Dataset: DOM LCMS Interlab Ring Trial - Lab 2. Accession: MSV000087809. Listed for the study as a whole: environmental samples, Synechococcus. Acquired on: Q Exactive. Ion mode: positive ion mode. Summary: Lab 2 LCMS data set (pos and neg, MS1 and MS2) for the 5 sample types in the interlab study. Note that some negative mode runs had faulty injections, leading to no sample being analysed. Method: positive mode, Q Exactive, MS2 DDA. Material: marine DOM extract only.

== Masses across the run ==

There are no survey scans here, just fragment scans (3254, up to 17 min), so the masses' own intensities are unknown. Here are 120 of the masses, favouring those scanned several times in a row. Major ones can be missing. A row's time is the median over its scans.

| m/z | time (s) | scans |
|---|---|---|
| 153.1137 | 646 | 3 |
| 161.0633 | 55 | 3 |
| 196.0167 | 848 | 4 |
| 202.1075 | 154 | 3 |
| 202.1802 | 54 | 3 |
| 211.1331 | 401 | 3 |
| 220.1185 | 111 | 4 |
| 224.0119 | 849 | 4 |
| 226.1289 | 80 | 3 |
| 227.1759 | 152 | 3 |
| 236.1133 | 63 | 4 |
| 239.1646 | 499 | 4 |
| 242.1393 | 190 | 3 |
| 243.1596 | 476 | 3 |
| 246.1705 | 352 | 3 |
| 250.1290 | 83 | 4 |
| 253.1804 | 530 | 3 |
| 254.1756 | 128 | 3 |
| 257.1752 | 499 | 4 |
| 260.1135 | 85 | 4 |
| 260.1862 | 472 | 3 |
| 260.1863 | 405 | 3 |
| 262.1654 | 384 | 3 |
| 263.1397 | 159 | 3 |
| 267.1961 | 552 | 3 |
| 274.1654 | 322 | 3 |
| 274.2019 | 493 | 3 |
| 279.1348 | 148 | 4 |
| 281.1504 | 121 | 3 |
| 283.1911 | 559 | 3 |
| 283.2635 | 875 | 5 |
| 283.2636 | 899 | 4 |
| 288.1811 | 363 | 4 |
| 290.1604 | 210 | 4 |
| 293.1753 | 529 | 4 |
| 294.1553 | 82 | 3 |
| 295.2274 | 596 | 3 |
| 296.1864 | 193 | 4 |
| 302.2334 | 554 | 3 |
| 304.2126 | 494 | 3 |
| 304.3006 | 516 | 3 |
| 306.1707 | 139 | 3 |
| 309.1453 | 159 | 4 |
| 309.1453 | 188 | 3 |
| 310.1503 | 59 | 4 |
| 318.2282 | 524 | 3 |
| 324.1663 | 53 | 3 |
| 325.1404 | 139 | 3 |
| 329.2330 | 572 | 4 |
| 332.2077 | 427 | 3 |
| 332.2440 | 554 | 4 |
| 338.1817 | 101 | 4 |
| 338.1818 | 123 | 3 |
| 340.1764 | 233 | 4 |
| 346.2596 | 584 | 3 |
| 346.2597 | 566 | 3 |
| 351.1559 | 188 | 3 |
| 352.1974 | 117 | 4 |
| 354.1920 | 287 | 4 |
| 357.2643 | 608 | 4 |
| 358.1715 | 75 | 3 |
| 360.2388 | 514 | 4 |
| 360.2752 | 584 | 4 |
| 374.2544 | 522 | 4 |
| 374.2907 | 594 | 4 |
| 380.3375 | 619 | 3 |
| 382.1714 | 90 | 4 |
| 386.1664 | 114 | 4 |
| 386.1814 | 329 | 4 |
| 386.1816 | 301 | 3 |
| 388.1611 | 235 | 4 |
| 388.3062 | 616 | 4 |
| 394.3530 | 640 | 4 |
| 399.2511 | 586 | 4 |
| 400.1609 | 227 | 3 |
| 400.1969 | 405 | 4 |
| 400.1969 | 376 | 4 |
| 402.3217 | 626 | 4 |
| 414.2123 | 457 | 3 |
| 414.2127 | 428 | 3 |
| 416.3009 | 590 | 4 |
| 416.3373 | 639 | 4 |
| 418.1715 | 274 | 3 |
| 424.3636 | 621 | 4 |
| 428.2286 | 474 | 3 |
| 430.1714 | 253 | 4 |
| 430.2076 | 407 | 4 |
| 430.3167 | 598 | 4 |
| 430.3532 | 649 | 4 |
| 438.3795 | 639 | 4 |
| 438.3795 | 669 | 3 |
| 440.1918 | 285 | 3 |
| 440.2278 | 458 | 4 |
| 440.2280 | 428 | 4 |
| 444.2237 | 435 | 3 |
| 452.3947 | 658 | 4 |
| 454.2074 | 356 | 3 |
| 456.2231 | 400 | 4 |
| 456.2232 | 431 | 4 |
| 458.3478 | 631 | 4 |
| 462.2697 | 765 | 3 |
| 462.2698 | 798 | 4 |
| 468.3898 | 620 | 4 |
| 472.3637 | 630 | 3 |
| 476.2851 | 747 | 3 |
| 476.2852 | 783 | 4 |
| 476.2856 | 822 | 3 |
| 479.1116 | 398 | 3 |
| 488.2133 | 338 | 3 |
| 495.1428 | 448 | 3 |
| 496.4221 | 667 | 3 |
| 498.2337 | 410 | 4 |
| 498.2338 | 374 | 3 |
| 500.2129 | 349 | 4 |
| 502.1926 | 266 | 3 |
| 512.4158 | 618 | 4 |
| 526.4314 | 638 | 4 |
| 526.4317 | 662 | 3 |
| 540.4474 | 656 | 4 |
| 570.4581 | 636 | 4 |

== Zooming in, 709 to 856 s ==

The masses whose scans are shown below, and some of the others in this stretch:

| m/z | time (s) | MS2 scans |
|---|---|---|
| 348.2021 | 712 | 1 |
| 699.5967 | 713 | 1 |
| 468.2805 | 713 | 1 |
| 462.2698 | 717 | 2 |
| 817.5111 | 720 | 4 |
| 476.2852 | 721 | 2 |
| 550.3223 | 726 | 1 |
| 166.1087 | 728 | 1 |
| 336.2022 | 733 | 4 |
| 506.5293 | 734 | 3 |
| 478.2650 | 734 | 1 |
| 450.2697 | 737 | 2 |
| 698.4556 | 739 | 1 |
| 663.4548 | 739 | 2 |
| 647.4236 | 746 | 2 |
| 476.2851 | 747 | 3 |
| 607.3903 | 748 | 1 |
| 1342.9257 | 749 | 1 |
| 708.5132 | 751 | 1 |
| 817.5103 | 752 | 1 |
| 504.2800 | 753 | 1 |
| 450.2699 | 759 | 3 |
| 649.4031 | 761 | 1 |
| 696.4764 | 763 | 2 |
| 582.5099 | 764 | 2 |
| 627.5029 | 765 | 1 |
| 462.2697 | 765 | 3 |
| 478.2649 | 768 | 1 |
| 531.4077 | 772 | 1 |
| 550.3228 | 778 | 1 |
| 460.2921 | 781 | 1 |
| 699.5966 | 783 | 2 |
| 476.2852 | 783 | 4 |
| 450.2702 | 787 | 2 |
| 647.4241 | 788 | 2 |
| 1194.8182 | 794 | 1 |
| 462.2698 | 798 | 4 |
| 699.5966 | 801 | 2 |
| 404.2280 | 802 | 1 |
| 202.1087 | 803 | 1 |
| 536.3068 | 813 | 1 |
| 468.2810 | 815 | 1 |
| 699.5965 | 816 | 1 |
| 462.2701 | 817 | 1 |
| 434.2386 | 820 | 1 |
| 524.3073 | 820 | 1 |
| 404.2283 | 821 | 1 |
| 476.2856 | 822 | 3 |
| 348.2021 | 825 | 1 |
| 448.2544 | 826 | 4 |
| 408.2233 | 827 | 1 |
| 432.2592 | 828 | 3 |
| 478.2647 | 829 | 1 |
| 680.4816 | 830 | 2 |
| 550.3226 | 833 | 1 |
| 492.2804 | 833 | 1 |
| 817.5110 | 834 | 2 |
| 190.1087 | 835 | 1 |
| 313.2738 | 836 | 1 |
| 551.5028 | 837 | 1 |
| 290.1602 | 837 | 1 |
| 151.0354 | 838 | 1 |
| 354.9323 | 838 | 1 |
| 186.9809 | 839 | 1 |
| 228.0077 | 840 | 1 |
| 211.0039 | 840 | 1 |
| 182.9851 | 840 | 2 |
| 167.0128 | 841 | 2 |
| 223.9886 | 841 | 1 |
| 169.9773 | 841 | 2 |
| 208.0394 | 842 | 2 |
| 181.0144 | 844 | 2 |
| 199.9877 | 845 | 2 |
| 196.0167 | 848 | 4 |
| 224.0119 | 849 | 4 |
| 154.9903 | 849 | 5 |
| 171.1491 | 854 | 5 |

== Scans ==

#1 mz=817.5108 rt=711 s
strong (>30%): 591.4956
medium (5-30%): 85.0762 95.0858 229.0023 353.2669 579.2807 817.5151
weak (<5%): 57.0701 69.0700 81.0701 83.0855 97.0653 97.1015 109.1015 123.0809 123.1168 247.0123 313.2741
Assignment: A weak lead: SQDG 32:0, C41H78O12S, [M+Na]+. Confidence 0.55.
Peak formulas, by exact mass: 817.5151 = C41H78NaO12S+ precursor | 579.2807 = C25H48NaO11S+ | 353.2669 = C19H38NaO4+ | 229.0023 = C5H9O8S+ | 109.1015 = C8H13+ | 97.0653 = C6H9O+ | 95.0858 = C7H11+ | 83.0855 = C6H11+ | 69.0700 = C5H9+ | 57.0701 = C4H9+

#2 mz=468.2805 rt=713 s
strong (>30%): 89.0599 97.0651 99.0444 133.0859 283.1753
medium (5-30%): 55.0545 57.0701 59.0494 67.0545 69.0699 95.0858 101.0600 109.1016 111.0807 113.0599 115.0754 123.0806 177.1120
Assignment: C21H42NO10+; most likely C21H38O10 as [M+NH4]+. No structure assigned. Confidence 0.86.
Peak formulas, by exact mass: 283.1753 = C12H27O7+ (C9H15NO3 lost) | 177.1120 = C8H17O4+ | 133.0859 = C6H13O3+ | 115.0754 = C6H11O2+ | 113.0599 = C6H9O2+ | 111.0807 = C7H11O+ | 109.1016 = C8H13+ | 101.0600 = C5H9O2+ | 99.0444 = C5H7O2+ | 97.0651 = C6H9O+ | 95.0858 = C7H11+ | 89.0599 = C4H9O2+ | 69.0699 = C5H9+ | 67.0545 = C5H7+ | 59.0494 = C3H7O+ | 57.0701 = C4H9+ | 55.0545 = C4H7+

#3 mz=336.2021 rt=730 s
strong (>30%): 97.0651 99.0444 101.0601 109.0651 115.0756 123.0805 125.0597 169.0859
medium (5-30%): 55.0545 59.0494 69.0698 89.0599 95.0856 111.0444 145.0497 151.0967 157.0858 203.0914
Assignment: C15H30NO7+; most likely C15H26O7 as [M+NH4]+. No structure assigned. Confidence 0.89.
Peak formulas, by exact mass: 203.0914 = C9H15O5+ (C6H15NO2 lost) | 169.0859 = C9H13O3+ | 157.0858 = C8H13O3+ (C7H17NO4 lost) | 151.0967 = C6H15O4+ (C9H15NO3 lost) | 145.0497 = C6H9O4+ (C9H21NO3 lost) | 125.0597 = C7H9O2+ | 115.0756 = C6H11O2+ | 111.0444 = C6H7O2+ | 109.0651 = C7H9O+ | 101.0601 = C5H9O2+ | 99.0444 = C5H7O2+ | 97.0651 = C6H9O+ | 95.0856 = C7H11+ | 89.0599 = C4H9O2+ | 69.0698 = C5H9+ | 59.0494 = C3H7O+ | 55.0545 = C4H7+

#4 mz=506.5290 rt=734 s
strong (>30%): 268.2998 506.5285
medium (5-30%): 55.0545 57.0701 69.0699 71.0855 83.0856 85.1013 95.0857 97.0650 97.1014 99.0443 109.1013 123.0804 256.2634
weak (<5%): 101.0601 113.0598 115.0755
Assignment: Composition C34H68NO+; not identified further. Confidence 0.99.
Peak formulas, by exact mass: 506.5285 = C34H68NO+ precursor | 268.2998 = C18H38N+ | 256.2634 = C16H34NO+ | 109.1013 = C8H13+ | 97.1014 = C7H13+ | 97.0650 = C6H9O+ | 95.0857 = C7H11+ | 85.1013 = C6H13+ | 83.0856 = C6H11+ | 71.0855 = C5H11+ | 69.0699 = C5H9+ | 57.0701 = C4H9+ | 55.0545 = C4H7+

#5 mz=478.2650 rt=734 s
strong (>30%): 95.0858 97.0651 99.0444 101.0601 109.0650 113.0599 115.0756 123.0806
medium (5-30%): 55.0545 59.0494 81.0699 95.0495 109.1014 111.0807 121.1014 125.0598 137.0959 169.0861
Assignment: Candidate ion formulas, none certain: C22H40NO10+, score 0.85; C26H40NO5S+, score 0.10. The first would be C22H36O10 as [M+NH4]+. Under C22H40NO10+: peaks explained: 169.0861 C9H13O3+, 137.0959 C9H13O+, 125.0598 C7H9O2+, 121.1014 C9H13+, 115.0756 C6H11O2+, 113.0599 C6H9O2+, 111.0807 C7H11O+, 109.1014 C8H13+, 109.0650 C7H9O+, 101.0601 C5H9O2+, 99.0444 C5H7O2+, 97.0651 C6H9O+, 95.0858 C7H11+, 95.0495 C6H7O+, 81.0699 C6H9+, 59.0494 C3H7O+, 55.0545 C4H7+. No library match.

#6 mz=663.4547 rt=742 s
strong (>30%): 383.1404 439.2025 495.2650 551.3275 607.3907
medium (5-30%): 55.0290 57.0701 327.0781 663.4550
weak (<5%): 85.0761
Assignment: Composition C42H64O4P+; not identified further. Confidence 0.99. Likely class: Organic phosphoric acids and derivatives.
Peak formulas, by exact mass: 663.4550 = C42H64O4P+ precursor | 607.3907 = C38H56O4P+ (C4H8 lost) | 551.3275 = C34H48O4P+ (C8H16 lost) | 495.2650 = C30H40O4P+ (C12H24 lost) | 439.2025 = C26H32O4P+ | 383.1404 = C22H24O4P+ | 327.0781 = C18H16O4P+ | 57.0701 = C4H9+

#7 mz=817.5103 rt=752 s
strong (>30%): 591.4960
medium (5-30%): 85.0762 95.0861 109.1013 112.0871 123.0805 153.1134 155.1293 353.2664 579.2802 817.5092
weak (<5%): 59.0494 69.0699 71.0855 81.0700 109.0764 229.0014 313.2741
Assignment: A weak lead: SQDG 32:0, C41H78O12S, [M+Na]+. Confidence 0.54.
Peak formulas, by exact mass: 817.5092 = C41H78NaO12S+ precursor | 579.2802 = C25H48NaO11S+ | 353.2664 = C19H38NaO4+ | 229.0014 = C5H9O8S+ | 109.1013 = C8H13+ | 95.0861 = C7H11+ | 81.0700 = C6H9+ | 59.0494 = C3H7O+

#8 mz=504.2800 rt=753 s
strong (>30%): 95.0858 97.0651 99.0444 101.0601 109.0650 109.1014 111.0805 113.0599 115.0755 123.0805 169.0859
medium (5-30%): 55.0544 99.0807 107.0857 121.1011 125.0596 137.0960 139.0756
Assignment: Ion formula probably C24H42NO10+. Another ion of the same compound would help confirm this. Confidence 0.51.
Peak formulas, by exact mass: 169.0859 = C9H13O3+ | 139.0756 = C8H11O2+ | 137.0960 = C9H13O+ | 125.0596 = C7H9O2+ | 121.1011 = C9H13+ | 115.0755 = C6H11O2+ | 113.0599 = C6H9O2+ | 111.0805 = C7H11O+ | 109.1014 = C8H13+ | 109.0650 = C7H9O+ | 107.0857 = C8H11+ | 101.0601 = C5H9O2+ | 99.0807 = C6H11O+ | 99.0444 = C5H7O2+ | 97.0651 = C6H9O+ | 95.0858 = C7H11+ | 55.0544 = C4H7+

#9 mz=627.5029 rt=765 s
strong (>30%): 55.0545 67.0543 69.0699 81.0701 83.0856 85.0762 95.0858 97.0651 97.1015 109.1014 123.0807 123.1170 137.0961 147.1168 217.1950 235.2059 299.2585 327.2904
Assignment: Low-mass fragments fit 147.1168 C11H15+, 137.0961 C9H13O+, 123.1170 C9H15+, 109.1014 C8H13+, 97.1015 C7H13+, 97.0651 C6H9O+, 95.0858 C7H11+, 85.0762 C4H9N2+, 83.0856 C6H11+, 81.0701 C6H9+, 69.0699 C5H9+, 67.0543 C5H7+, 55.0545 C4H7+. Candidate ion formulas, none certain: C37H71O5S+, score 0.11. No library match.

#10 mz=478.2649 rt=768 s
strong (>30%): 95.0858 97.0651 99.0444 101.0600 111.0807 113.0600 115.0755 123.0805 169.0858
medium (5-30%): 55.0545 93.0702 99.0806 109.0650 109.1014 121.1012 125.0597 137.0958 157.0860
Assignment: Candidate ion formulas, none certain: C22H40NO10+, score 0.85; C26H40NO5S+, score 0.12. The first would be C22H36O10 as [M+NH4]+. Under C22H40NO10+: fragments: 169.0858 C9H13O3+, 157.0860 C8H13O3+, 137.0958 C9H13O+, 125.0597 C7H9O2+, 121.1012 C9H13+, 115.0755 C6H11O2+, 113.0600 C6H9O2+, 111.0807 C7H11O+, 109.1014 C8H13+, 109.0650 C7H9O+, 101.0600 C5H9O2+, 99.0806 C6H11O+, 99.0444 C5H7O2+, 97.0651 C6H9O+, 95.0858 C7H11+, 93.0702 C7H9+, 55.0545 C4H7+. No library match.

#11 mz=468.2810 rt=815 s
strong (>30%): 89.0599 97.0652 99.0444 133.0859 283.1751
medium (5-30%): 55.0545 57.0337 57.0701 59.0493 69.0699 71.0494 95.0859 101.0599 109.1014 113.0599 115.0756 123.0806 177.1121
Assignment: C21H42NO10+; most likely C21H38O10 as [M+NH4]+. No structure assigned. Confidence 0.86.
Peak formulas, by exact mass: 283.1751 = C12H27O7+ (C9H15NO3 lost) | 177.1121 = C8H17O4+ | 133.0859 = C6H13O3+ | 115.0756 = C6H11O2+ | 113.0599 = C6H9O2+ | 109.1014 = C8H13+ | 101.0599 = C5H9O2+ | 99.0444 = C5H7O2+ | 97.0652 = C6H9O+ | 95.0859 = C7H11+ | 89.0599 = C4H9O2+ | 71.0494 = C4H7O+ | 69.0699 = C5H9+ | 59.0493 = C3H7O+ | 57.0701 = C4H9+ | 57.0337 = C3H5O+ | 55.0545 = C4H7+

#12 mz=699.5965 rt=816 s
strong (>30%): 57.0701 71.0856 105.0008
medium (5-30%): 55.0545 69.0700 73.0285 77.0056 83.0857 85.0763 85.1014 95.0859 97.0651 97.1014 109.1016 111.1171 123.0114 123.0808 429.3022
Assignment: Ion formula probably C42H83O5S+. Confidence 0.72.
Peak formulas, by exact mass: 429.3022 = C24H45O4S+ | 123.0114 = C3H7O3S+ | 111.1171 = C8H15+ | 109.1016 = C8H13+ | 105.0008 = C3H5O2S+ | 97.1014 = C7H13+ | 97.0651 = C6H9O+ | 95.0859 = C7H11+ | 85.1014 = C6H13+ | 83.0857 = C6H11+ | 77.0056 = C2H5OS+ | 73.0285 = C3H5O2+ | 71.0856 = C5H11+ | 69.0700 = C5H9+ | 57.0701 = C4H9+ | 55.0545 = C4H7+
Chance of each structure for C42H82O5S [M+H]+: octadecyl 3-(3-octadecoxy-3-oxopropyl)sulfinylpropanoate, CCCCCCCCCCCCCCCCCCOC(=O)CCS(=O)CCC(=O)OCCCCCCCCCCCCCCCCCC 26% | other 74%

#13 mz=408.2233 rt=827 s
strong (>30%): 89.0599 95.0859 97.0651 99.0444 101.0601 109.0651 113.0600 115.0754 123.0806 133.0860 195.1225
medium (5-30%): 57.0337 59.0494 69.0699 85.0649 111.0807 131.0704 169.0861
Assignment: Ion formula probably C18H34NO9+. Confidence 0.84.
Peak formulas, by exact mass: 195.1225 = C8H19O5+ | 169.0861 = C9H13O3+ | 133.0860 = C6H13O3+ | 131.0704 = C6H11O3+ | 115.0754 = C6H11O2+ | 113.0600 = C6H9O2+ | 111.0807 = C7H11O+ | 109.0651 = C7H9O+ | 101.0601 = C5H9O2+ | 99.0444 = C5H7O2+ | 97.0651 = C6H9O+ | 95.0859 = C7H11+ | 89.0599 = C4H9O2+ | 85.0649 = C5H9O+ | 69.0699 = C5H9+ | 59.0494 = C3H7O+ | 57.0337 = C3H5O+

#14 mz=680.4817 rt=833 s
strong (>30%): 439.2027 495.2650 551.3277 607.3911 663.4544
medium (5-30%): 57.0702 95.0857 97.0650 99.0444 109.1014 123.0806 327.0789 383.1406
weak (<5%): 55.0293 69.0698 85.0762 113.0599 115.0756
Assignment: Likely Tris(2,4-di-tert-butylphenyl)phosphate, CC(C)(C)c1ccc(OP(=O)(Oc2ccc(C(C)(C)C)cc2C(C)(C)C)Oc2ccc(C(C)(C)C)cc2C(C)(C)C)c(C(C)(C)C)c1 (C42H63O4P, [M+NH4]+). Confidence 0.82. Likely class: Organic phosphoric acids and derivatives.
Peak formulas, by exact mass: 663.4544 = C42H64O4P+ (NH3 lost) | 607.3911 = C38H56O4P+ (C4H11N lost) | 551.3277 = C34H48O4P+ (C8H19N lost) | 495.2650 = C30H40O4P+ (C12H27N lost) | 439.2027 = C26H32O4P+ | 383.1406 = C22H24O4P+ | 327.0789 = C18H16O4P+ | 109.1014 = C8H13+ | 97.0650 = C6H9O+ | 95.0857 = C7H11+ | 57.0702 = C4H9+
Chance of each structure for C42H63O4P [M+NH4]+: Tris(2,4-di-tert-butylphenyl)phosphate, CC(C)(C)c1ccc(OP(=O)(Oc2ccc(C(C)(C)C)cc2C(C)(C)C)Oc2ccc(C(C)(C)C)cc2C(C)(C)C)c(C(C)(C)C)c1 82% | other 18%

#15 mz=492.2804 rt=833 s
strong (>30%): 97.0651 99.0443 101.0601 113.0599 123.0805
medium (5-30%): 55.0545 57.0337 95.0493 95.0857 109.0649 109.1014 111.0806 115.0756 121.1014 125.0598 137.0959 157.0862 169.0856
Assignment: Candidate ion formulas, none certain: C23H42NO10+, score 0.83; C27H42NO5S+, score 0.15. The first would be C23H38O10 as [M+NH4]+. Under C23H42NO10+: assigned ions: 169.0856 C9H13O3+, 157.0862 C8H13O3+, 137.0959 C9H13O+, 125.0598 C7H9O2+, 121.1014 C9H13+, 115.0756 C6H11O2+, 113.0599 C6H9O2+, 111.0806 C7H11O+, 109.1014 C8H13+, 109.0649 C7H9O+, 101.0601 C5H9O2+, 99.0443 C5H7O2+, 97.0651 C6H9O+, 95.0857 C7H11+, 95.0493 C6H7O+, 57.0337 C3H5O+, 55.0545 C4H7+. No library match. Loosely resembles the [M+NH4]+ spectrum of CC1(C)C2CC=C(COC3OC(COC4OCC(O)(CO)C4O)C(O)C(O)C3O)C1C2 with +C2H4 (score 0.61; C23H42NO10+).

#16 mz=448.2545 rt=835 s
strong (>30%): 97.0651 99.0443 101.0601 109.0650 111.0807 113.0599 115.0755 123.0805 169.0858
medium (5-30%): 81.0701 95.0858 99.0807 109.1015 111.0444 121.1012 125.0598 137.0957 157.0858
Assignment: Ion formula probably C21H38NO9+. Another ion of the same compound would help confirm this. Confidence 0.89.
Peak formulas, by exact mass: 169.0858 = C9H13O3+ | 157.0858 = C8H13O3+ | 137.0957 = C9H13O+ | 125.0598 = C7H9O2+ | 121.1012 = C9H13+ | 115.0755 = C6H11O2+ | 113.0599 = C6H9O2+ | 111.0807 = C7H11O+ | 111.0444 = C6H7O2+ | 109.1015 = C8H13+ | 109.0650 = C7H9O+ | 101.0601 = C5H9O2+ | 99.0807 = C6H11O+ | 99.0443 = C5H7O2+ | 97.0651 = C6H9O+ | 95.0858 = C7H11+ | 81.0701 = C6H9+

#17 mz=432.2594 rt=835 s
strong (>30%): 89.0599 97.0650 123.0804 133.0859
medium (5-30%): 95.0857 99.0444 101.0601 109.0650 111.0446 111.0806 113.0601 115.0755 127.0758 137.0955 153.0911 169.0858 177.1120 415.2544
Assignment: C21H38NO8+; most likely C21H34O8 as [M+NH4]+. No structure assigned. Confidence 0.72.
Peak formulas, by exact mass: 177.1120 = C8H17O4+ | 169.0858 = C9H13O3+ | 153.0911 = C9H13O2+ | 137.0955 = C9H13O+ | 133.0859 = C6H13O3+ | 127.0758 = C7H11O2+ | 115.0755 = C6H11O2+ | 113.0601 = C6H9O2+ | 111.0806 = C7H11O+ | 111.0446 = C6H7O2+ | 109.0650 = C7H9O+ | 101.0601 = C5H9O2+ | 99.0444 = C5H7O2+ | 97.0650 = C6H9O+ | 95.0857 = C7H11+ | 89.0599 = C4H9O2+

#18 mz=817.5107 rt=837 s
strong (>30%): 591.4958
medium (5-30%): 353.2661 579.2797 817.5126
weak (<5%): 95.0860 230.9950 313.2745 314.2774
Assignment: A weak lead: SQDG 32:0, C41H78O12S, [M+Na]+. Confidence 0.69.
Peak formulas, by exact mass: 817.5126 = C41H78NaO12S+ precursor | 579.2797 = C25H48NaO11S+ | 353.2661 = C19H38NaO4+ | 313.2745 = C19H37O3+

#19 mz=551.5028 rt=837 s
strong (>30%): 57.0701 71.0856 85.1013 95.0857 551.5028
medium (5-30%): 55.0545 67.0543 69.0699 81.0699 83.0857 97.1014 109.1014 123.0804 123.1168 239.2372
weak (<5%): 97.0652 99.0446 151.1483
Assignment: Ion formula probably C35H67O4+.
Peak formulas, by exact mass: 551.5028 = C35H67O4+ precursor | 239.2372 = C16H31O+ | 151.1483 = C11H19+ | 123.1168 = C9H15+ | 109.1014 = C8H13+ | 99.0446 = C5H7O2+ | 97.1014 = C7H13+ | 97.0652 = C6H9O+ | 95.0857 = C7H11+ | 85.1013 = C6H13+ | 83.0857 = C6H11+ | 81.0699 = C6H9+ | 71.0856 = C5H11+ | 69.0699 = C5H9+ | 67.0543 = C5H7+ | 57.0701 = C4H9+ | 55.0545 = C4H7+

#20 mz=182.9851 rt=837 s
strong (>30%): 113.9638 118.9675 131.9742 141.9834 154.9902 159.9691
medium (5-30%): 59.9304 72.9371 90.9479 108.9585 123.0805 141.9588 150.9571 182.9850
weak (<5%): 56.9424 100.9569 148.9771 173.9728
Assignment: Reads as inorganic or metal-containing ion. Confidence 0.80.

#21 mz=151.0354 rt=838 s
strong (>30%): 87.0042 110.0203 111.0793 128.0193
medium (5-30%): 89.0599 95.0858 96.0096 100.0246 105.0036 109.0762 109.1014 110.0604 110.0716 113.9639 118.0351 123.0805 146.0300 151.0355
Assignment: No confident formula. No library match.

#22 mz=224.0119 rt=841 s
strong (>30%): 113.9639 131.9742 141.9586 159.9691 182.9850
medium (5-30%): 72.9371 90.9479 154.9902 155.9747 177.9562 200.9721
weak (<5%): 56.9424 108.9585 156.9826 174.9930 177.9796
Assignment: Reads as inorganic or metal-containing ion. Confidence 0.80.

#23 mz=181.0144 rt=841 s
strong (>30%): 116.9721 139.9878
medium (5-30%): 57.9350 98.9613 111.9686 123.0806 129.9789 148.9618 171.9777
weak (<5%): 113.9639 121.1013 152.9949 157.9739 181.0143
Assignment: Reads as inorganic or metal-containing ion. Confidence 0.80.

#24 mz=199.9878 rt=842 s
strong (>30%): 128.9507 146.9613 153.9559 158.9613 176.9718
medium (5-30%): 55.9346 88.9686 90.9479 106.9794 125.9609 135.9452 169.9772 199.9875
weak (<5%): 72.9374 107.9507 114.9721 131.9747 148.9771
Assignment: Reads as inorganic or metal-containing ion. Confidence 0.80.

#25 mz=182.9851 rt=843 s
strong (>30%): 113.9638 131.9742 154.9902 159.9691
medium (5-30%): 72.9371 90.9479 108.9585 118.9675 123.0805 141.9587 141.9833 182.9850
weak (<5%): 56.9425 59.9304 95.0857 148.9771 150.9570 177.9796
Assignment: Reads as inorganic or metal-containing ion. Confidence 0.80.

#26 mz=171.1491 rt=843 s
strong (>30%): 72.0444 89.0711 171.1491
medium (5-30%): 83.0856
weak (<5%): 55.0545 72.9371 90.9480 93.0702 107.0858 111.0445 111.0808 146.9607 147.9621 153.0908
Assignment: [M+H]+ of C9H18N2O; a weak lead is 3-Cyclohexyl-1,1-dimethylurea, CN(C)C(=O)NC1CCCCC1 or something close to it. Confidence 0.56.
Peak formulas, by exact mass: 171.1491 = C9H19N2O+ precursor | 111.0808 = C7H11O+ (C2H8N2 lost) | 89.0711 = C3H9N2O+ (C6H10 lost) | 83.0856 = C6H11+ (C3H8N2O lost) | 72.0444 = C3H6NO+ (C6H13N lost) | 55.0545 = C4H7+ (C5H12N2O lost)
Chance of each structure for C9H18N2O [M+H]+: 3-Cyclohexyl-1,1-dimethylurea, CN(C)C(=O)NC1CCCCC1 41% | other 59%

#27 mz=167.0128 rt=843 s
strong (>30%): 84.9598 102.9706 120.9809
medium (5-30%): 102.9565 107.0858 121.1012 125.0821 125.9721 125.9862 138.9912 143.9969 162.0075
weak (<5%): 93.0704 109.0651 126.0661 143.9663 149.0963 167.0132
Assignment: Reads as inorganic or metal-containing ion. Confidence 0.80.

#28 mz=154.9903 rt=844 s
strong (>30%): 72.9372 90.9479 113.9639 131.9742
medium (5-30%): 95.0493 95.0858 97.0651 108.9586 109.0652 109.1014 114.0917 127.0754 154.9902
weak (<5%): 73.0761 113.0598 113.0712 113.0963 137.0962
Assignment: Reads as inorganic or metal-containing ion. Confidence 0.80.

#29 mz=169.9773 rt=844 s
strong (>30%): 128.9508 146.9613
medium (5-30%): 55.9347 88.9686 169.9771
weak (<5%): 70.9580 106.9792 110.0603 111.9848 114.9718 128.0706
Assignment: Reads as inorganic or metal-containing ion. Confidence 0.80.

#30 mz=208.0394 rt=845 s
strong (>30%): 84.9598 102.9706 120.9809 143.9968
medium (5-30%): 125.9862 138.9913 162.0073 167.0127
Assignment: Reads as calcium adduct ion (CaC7H10N3O2+). Confidence 0.80.

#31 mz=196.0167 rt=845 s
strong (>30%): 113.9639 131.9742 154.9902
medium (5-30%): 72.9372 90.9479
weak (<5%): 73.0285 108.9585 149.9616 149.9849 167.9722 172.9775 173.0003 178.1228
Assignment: Reads as inorganic or metal-containing ion. Confidence 0.80.

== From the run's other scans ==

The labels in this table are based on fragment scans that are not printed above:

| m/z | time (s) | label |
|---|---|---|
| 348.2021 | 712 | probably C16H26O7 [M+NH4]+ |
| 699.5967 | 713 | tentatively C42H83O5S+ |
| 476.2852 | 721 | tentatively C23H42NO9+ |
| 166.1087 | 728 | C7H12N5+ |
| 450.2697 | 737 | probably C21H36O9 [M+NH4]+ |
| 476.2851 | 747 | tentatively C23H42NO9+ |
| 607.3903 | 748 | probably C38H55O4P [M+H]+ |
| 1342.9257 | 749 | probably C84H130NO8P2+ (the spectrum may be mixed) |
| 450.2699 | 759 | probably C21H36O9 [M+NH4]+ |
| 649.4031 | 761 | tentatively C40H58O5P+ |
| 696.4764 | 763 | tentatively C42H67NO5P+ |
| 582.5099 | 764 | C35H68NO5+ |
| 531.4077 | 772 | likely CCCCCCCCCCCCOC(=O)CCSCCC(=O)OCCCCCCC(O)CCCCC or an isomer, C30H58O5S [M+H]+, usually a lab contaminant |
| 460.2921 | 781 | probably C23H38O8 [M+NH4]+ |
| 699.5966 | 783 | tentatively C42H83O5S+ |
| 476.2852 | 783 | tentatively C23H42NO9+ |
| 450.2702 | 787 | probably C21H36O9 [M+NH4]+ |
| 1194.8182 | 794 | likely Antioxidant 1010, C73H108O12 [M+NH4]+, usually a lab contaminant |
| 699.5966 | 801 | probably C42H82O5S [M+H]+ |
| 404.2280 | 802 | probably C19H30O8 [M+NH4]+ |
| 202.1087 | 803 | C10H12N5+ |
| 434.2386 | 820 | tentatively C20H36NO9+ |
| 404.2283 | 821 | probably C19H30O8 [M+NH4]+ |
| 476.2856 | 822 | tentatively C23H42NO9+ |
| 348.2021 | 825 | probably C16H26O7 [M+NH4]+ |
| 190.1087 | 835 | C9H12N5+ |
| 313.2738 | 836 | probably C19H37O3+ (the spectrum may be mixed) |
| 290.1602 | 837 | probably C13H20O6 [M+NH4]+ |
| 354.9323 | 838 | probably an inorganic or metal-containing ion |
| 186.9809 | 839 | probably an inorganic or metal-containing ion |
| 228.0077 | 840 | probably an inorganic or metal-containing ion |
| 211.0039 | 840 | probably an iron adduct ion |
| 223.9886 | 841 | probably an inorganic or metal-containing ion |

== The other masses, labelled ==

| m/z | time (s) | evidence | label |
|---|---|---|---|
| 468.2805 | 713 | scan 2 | probably C21H38O10 [M+NH4]+ |
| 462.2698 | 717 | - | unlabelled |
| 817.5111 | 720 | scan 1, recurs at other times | tentatively SQDG 32:0, C41H78O12S [M+Na]+ (perhaps background, or a peak's tail) |
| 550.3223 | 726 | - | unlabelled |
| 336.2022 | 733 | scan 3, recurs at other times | probably C15H26O7 [M+NH4]+ (perhaps background, or a peak's tail) |
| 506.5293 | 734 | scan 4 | C34H68NO+ |
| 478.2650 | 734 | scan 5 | unlabelled |
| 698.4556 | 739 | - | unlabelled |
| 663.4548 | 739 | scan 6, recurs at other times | C42H64O4P+ (perhaps background, or a peak's tail) |
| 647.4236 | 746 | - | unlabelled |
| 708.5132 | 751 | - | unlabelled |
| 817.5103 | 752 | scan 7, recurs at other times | tentatively SQDG 32:0, C41H78O12S [M+Na]+ (perhaps background, or a peak's tail) |
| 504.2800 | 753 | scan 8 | tentatively C24H42NO10+ |
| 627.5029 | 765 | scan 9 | unlabelled |
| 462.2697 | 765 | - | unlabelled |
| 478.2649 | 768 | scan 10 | unlabelled |
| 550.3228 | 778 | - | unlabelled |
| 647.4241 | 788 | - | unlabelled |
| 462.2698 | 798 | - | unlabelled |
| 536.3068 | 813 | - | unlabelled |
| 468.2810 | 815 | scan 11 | probably C21H38O10 [M+NH4]+ |
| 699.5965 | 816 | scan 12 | tentatively C42H83O5S+ |
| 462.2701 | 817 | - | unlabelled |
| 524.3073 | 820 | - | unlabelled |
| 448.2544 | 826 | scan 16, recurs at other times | tentatively C21H38NO9+ (perhaps background, or a peak's tail) |
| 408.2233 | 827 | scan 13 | tentatively C18H34NO9+ |
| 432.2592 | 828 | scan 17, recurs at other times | probably C21H34O8 [M+NH4]+ (perhaps background, or a peak's tail) |
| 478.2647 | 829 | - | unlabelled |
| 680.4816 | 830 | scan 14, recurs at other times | likely Tris(2,4-di-tert-butylphenyl)phosphate, C42H63O4P [M+NH4]+, usually a lab contaminant (perhaps background, or a peak's tail) |
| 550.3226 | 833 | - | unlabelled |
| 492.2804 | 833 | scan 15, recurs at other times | unlabelled (perhaps background, or a peak's tail) |
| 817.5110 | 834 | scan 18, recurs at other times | tentatively SQDG 32:0, C41H78O12S [M+Na]+ (perhaps background, or a peak's tail) |
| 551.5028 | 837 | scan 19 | tentatively C35H67O4+ |
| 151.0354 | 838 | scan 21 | unlabelled |
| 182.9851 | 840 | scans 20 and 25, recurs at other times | probably an inorganic or metal-containing ion (perhaps background, or a peak's tail) |
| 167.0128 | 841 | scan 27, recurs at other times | probably an inorganic or metal-containing ion (perhaps background, or a peak's tail) |
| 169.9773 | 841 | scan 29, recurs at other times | probably an inorganic or metal-containing ion (perhaps background, or a peak's tail) |
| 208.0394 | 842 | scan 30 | probably a calcium adduct ion |
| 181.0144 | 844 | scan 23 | probably an inorganic or metal-containing ion |
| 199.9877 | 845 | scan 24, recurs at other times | probably an inorganic or metal-containing ion (perhaps background, or a peak's tail) |
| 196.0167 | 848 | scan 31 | probably an inorganic or metal-containing ion |
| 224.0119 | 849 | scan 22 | probably an inorganic or metal-containing ion |
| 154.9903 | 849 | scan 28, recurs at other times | probably an inorganic or metal-containing ion (perhaps background, or a peak's tail) |
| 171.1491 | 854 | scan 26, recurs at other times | tentatively 3-Cyclohexyl-1,1-dimethylurea or an isomer, C9H18N2O [M+H]+ (perhaps background, or a peak's tail) |